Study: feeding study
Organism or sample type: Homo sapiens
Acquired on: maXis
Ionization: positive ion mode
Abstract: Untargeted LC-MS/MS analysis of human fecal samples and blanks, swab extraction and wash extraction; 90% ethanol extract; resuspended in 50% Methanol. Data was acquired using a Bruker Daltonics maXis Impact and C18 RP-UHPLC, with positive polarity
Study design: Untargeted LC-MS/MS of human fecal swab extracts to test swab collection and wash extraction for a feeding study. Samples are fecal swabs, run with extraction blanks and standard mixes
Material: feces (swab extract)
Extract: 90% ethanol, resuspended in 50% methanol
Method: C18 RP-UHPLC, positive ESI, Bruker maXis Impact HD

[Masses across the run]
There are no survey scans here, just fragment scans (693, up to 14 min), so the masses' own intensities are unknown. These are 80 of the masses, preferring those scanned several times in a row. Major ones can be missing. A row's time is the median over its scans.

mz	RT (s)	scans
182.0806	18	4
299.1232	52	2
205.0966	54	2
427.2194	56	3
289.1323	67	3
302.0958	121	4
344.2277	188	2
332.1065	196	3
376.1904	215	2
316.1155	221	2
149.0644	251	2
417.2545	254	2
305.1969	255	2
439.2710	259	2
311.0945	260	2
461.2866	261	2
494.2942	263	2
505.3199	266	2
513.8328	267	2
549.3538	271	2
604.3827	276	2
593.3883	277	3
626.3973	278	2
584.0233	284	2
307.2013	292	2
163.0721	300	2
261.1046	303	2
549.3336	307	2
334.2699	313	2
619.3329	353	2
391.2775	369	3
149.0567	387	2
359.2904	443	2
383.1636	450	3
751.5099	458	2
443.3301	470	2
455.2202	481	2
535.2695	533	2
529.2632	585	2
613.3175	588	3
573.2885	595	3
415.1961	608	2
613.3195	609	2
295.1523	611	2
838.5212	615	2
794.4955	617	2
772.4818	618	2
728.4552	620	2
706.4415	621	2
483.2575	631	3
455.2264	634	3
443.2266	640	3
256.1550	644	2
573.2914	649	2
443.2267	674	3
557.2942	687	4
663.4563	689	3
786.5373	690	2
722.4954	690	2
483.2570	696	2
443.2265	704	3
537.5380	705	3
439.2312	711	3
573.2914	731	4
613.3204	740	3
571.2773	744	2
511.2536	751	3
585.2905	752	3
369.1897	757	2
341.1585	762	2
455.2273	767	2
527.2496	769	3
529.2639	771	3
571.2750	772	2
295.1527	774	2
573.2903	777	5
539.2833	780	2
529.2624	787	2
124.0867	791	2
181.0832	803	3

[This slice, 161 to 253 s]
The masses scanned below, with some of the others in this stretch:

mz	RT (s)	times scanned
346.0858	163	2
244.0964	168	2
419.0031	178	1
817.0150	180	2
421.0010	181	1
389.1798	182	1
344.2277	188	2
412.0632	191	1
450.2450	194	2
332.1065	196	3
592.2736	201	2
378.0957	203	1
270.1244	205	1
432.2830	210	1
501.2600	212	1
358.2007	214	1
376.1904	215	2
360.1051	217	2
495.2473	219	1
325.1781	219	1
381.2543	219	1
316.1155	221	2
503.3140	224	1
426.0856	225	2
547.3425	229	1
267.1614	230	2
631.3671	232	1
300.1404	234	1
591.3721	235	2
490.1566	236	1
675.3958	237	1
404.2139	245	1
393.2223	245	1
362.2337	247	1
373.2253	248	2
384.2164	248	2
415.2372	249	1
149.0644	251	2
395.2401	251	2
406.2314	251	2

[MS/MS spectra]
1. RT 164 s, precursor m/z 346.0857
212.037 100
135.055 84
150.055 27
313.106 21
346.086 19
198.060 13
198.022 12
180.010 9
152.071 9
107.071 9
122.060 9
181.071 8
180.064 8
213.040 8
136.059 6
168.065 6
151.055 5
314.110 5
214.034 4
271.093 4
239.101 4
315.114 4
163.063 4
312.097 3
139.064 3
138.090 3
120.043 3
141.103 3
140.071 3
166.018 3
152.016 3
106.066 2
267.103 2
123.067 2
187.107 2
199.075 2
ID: Likely formula C16H15N3O4S ([M+H]+, ion C16H16N3O4S+). Class: Benzimidazoles.
Candidates for C16H15N3O4S [M+H]+, with the chance of each: COc1c(C(=O)O)cnc(CSc2nc3ccc(O)cc3[nH]2)c1C (in silico), p=0.19; other, p=0.81
Peaks: 122.060 = C7H8NO+; 135.055 = C7H7N2O+; 150.055 = C8H8NO2+; 152.071 = C8H10NO2+; 168.065 = C8H10NO3+; 180.010 = C8H6NO2S+; 180.064 = C9H10NO3+; 198.022 = C8H8NO3S+; 212.037 = C9H10NO3S+; 346.086 = C16H16N3O4S+ precursor

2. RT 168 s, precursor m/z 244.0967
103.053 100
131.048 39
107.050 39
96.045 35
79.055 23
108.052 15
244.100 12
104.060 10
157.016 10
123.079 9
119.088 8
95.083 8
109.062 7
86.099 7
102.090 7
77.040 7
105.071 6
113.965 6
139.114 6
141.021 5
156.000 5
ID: The ion is C14H14NO3+.
Peaks: 77.040 = C6H5+; 79.055 = C6H7+; 96.045 = C5H6NO+; 103.053 = C8H7+; 105.071 = C8H9+; 107.050 = C7H7O+; 131.048 = C9H7O+

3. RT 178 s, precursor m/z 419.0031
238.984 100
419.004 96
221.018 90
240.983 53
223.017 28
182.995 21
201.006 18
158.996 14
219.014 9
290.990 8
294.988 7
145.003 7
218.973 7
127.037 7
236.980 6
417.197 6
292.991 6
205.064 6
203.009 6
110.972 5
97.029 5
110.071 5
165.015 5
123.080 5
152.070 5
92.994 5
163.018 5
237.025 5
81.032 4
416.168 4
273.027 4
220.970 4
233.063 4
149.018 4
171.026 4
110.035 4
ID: C12H19Cl3O8, [M+Na]+: Sucralose or an isomer (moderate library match). OCC1OC(OC2(CCl)OC(CCl)C(O)C2O)C(O)C(O)C1Cl. (Organic oxygen compounds > Organooxygen compounds).
Peaks: 97.029 = C5H5O2+; 419.004 = C12H19Cl3NaO8+ precursor

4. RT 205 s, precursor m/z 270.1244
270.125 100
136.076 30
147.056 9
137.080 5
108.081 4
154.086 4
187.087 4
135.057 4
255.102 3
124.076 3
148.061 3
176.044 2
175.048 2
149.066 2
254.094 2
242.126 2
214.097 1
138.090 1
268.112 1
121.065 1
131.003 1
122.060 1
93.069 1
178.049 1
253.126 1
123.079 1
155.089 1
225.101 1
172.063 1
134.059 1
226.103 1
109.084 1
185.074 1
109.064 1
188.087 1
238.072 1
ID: Likely formula C15H15N3O2 ([M+H]+, ion C15H16N3O2+). Class: Benzimidazoles. A better scan would help confirm this.
Candidates for C15H15N3O2 [M+H]+, with the chance of each: Cc1c[nH]c(Cc2nc3ccc(O)cc3[nH]2)c(C)c1=O (in silico), p=0.15; other, p=0.85
Peaks: 108.081 = C7H10N+; 121.065 = C8H9O+; 124.076 = C7H10NO+; 136.076 = C8H10NO+; 138.090 = C8H12NO+; 147.056 = C8H7N2O+; 154.086 = C8H12NO2+; 175.048 = C9H7N2O2+; 176.044 = C8H6N3O2+; 187.087 = C11H11N2O+; 214.097 = C12H12N3O+; 242.126 = C14H16N3O+; 270.125 = C15H16N3O2+ precursor

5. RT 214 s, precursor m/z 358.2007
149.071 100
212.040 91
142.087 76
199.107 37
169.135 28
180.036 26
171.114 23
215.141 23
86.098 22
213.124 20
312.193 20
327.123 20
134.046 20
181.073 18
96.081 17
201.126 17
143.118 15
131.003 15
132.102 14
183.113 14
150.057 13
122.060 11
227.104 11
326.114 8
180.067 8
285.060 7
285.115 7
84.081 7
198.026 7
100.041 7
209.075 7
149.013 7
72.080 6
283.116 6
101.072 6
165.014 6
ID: Likely formula C16H27N3O6 ([M+H]+, ion C16H28N3O6+). A better scan would help confirm this.
Peaks: 72.080 = C4H10N+; 84.081 = C5H10N+; 96.081 = C6H10N+; 101.072 = C4H9N2O+; 122.060 = C7H8NO+; 132.102 = C6H14NO2+; 142.087 = C7H12NO2+; 143.118 = C7H15N2O+; 149.071 = C8H9N2O+; 165.014 = C3H5N2O6+; 169.135 = C9H17N2O+; 171.114 = C8H15N2O2+; 183.113 = C9H15N2O2+; 199.107 = C9H15N2O3+; 201.126 = C14H17O+; 283.116 = C14H19O6+; 312.193 = C15H26N3O4+

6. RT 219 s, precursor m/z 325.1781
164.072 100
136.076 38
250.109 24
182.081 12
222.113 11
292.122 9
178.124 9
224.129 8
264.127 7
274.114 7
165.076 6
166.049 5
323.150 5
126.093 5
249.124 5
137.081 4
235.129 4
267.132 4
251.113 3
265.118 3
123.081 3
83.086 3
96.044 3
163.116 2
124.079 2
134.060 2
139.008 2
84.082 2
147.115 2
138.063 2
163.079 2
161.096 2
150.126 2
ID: Tentative composition C16H25N2O5+. This spectrum alone may not be enough to confirm it.
Peaks: 136.076 = C8H10NO+; 164.072 = C9H10NO2+; 166.049 = C8H8NO3+; 182.081 = C9H12NO3+; 222.113 = C12H16NO3+; 224.129 = C12H18NO3+; 249.124 = C13H17N2O3+

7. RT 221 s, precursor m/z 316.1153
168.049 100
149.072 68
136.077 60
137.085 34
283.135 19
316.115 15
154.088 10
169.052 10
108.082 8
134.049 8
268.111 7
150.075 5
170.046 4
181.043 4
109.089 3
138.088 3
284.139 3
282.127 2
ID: Tentative composition C16H18N3O2S+.

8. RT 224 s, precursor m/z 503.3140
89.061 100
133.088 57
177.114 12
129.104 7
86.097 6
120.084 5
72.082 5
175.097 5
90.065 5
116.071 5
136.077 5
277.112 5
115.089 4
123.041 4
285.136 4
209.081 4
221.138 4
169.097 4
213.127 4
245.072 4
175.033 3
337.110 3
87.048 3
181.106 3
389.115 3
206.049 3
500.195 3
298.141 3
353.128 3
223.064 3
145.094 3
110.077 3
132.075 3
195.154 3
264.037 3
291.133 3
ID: Formula candidates: C25H47N2O6S+, score 0.13. Fragments with one fitting formula: 89.061 C4H9O2+, 86.097 C5H12N+, 72.082 C4H10N+.

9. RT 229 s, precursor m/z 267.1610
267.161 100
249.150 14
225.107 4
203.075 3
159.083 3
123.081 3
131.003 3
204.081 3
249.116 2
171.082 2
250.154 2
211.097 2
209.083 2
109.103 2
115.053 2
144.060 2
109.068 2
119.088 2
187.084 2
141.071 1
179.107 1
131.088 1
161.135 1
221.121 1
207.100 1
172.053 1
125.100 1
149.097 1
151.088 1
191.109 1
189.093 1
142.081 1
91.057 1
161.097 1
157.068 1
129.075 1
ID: Formula candidates: C15H23O4+, score 0.66. Under C15H23O4+: assigned product ions: 249.150 C15H21O3+, 211.097 C11H15O4+, 207.100 C12H15O3+, 179.107 C11H15O2+, 161.097 C11H13O+, 149.097 C10H13O+, 115.053 C9H7+. Precursor loses H2O to 249.150, C4H8 to 211.097.

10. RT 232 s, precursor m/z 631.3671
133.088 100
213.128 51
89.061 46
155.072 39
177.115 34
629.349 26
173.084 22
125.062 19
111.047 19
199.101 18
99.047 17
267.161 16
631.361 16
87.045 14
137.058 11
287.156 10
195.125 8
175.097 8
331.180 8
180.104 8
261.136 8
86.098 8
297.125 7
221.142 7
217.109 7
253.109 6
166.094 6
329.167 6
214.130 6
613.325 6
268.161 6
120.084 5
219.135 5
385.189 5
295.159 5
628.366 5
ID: Fragments with one fitting formula: 87.045 C4H7O2+.

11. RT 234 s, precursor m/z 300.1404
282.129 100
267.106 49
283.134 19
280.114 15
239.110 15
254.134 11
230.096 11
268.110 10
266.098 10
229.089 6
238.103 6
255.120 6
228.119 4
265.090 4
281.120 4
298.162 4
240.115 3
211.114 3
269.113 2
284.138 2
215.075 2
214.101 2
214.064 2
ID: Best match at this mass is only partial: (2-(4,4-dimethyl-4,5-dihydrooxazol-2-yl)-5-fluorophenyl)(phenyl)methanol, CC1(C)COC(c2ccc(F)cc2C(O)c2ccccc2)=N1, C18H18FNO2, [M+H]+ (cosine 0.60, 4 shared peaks). Formula candidates: C18H19FNO2+, score 0.73. The first would be C18H18FNO2 as [M+H]+. Under C18H19FNO2+: assigned product ions: 282.129 C18H17FNO+, 266.098 C17H13FNO+, 254.134 C17H17FN+, 238.103 C16H13FN+, 228.119 C15H15FN+. Precursor loses H2O to 282.129, CH2O2 to 254.134.

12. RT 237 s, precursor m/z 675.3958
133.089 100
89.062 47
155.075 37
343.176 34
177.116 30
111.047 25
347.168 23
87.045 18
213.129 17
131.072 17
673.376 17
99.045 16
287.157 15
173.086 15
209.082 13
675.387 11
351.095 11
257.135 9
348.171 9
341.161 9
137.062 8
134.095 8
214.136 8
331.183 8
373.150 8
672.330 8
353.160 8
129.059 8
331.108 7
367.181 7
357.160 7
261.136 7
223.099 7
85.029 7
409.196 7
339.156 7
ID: Fragments with one fitting formula: 99.045 C5H7O2+, 87.045 C4H7O2+, 85.029 C4H5O2+.

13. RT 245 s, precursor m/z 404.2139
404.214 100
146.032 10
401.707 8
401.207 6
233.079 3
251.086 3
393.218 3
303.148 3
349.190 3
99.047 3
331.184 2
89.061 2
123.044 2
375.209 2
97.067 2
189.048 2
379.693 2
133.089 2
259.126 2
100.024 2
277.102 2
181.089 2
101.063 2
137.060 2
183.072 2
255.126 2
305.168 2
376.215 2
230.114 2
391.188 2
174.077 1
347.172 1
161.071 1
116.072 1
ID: Precursor loses CO to 376.215. Fragments with one fitting formula: 116.072 C5H10NO2+.

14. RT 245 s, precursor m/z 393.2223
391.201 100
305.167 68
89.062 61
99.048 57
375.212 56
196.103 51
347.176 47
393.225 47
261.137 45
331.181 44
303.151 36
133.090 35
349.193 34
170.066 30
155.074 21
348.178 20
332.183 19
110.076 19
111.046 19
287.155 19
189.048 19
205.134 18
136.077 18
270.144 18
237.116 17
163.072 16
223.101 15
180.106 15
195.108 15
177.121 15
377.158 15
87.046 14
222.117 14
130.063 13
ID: Precursor loses H2O to 375.212, C2H6O to 347.176.

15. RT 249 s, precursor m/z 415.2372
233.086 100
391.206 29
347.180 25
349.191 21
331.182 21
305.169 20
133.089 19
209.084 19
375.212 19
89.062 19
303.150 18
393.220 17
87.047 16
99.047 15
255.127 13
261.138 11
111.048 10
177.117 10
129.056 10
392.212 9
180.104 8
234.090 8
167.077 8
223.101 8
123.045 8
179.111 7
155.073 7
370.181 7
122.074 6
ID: Tentative composition C22H31N4O4+. This spectrum alone may not be enough to confirm it. Some main peaks are unassigned, so the spectrum may be mixed.

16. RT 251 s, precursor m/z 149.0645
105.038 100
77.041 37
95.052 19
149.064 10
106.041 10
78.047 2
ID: Formula candidates: C6H13O2S+, score 0.19.

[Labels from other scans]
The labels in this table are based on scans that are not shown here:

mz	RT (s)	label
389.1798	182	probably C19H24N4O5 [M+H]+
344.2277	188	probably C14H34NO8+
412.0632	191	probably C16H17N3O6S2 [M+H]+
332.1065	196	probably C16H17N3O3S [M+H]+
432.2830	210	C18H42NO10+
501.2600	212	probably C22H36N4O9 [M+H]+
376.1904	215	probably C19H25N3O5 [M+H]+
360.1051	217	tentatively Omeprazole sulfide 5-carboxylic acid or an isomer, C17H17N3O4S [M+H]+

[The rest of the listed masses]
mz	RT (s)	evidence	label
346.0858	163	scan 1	probably C16H15N3O4S [M+H]+
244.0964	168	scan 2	C14H14NO3+
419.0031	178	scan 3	tentatively Sucralose or an isomer, C12H19Cl3O8 [M+Na]+
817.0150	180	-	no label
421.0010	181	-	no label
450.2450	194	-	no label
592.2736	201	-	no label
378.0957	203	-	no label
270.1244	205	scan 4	probably C15H15N3O2 [M+H]+
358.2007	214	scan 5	probably C16H27N3O6 [M+H]+
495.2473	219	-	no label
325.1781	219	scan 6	tentatively C16H25N2O5+
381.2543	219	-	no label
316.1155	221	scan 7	tentatively C16H18N3O2S+
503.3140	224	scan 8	no label
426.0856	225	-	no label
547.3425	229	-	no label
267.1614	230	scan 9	no label
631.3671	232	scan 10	no label
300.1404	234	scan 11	no label
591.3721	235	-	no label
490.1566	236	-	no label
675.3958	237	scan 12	no label
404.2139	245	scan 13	no label
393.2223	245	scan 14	no label
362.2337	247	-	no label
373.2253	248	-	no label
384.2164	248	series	likely an ethoxylated polymer, one of a series with steps of C2H4O
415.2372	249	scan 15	tentatively C22H31N4O4+ (the spectrum may be mixed)
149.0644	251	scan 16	no label
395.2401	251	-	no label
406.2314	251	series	likely an ethoxylated polymer, one of a series with steps of C2H4O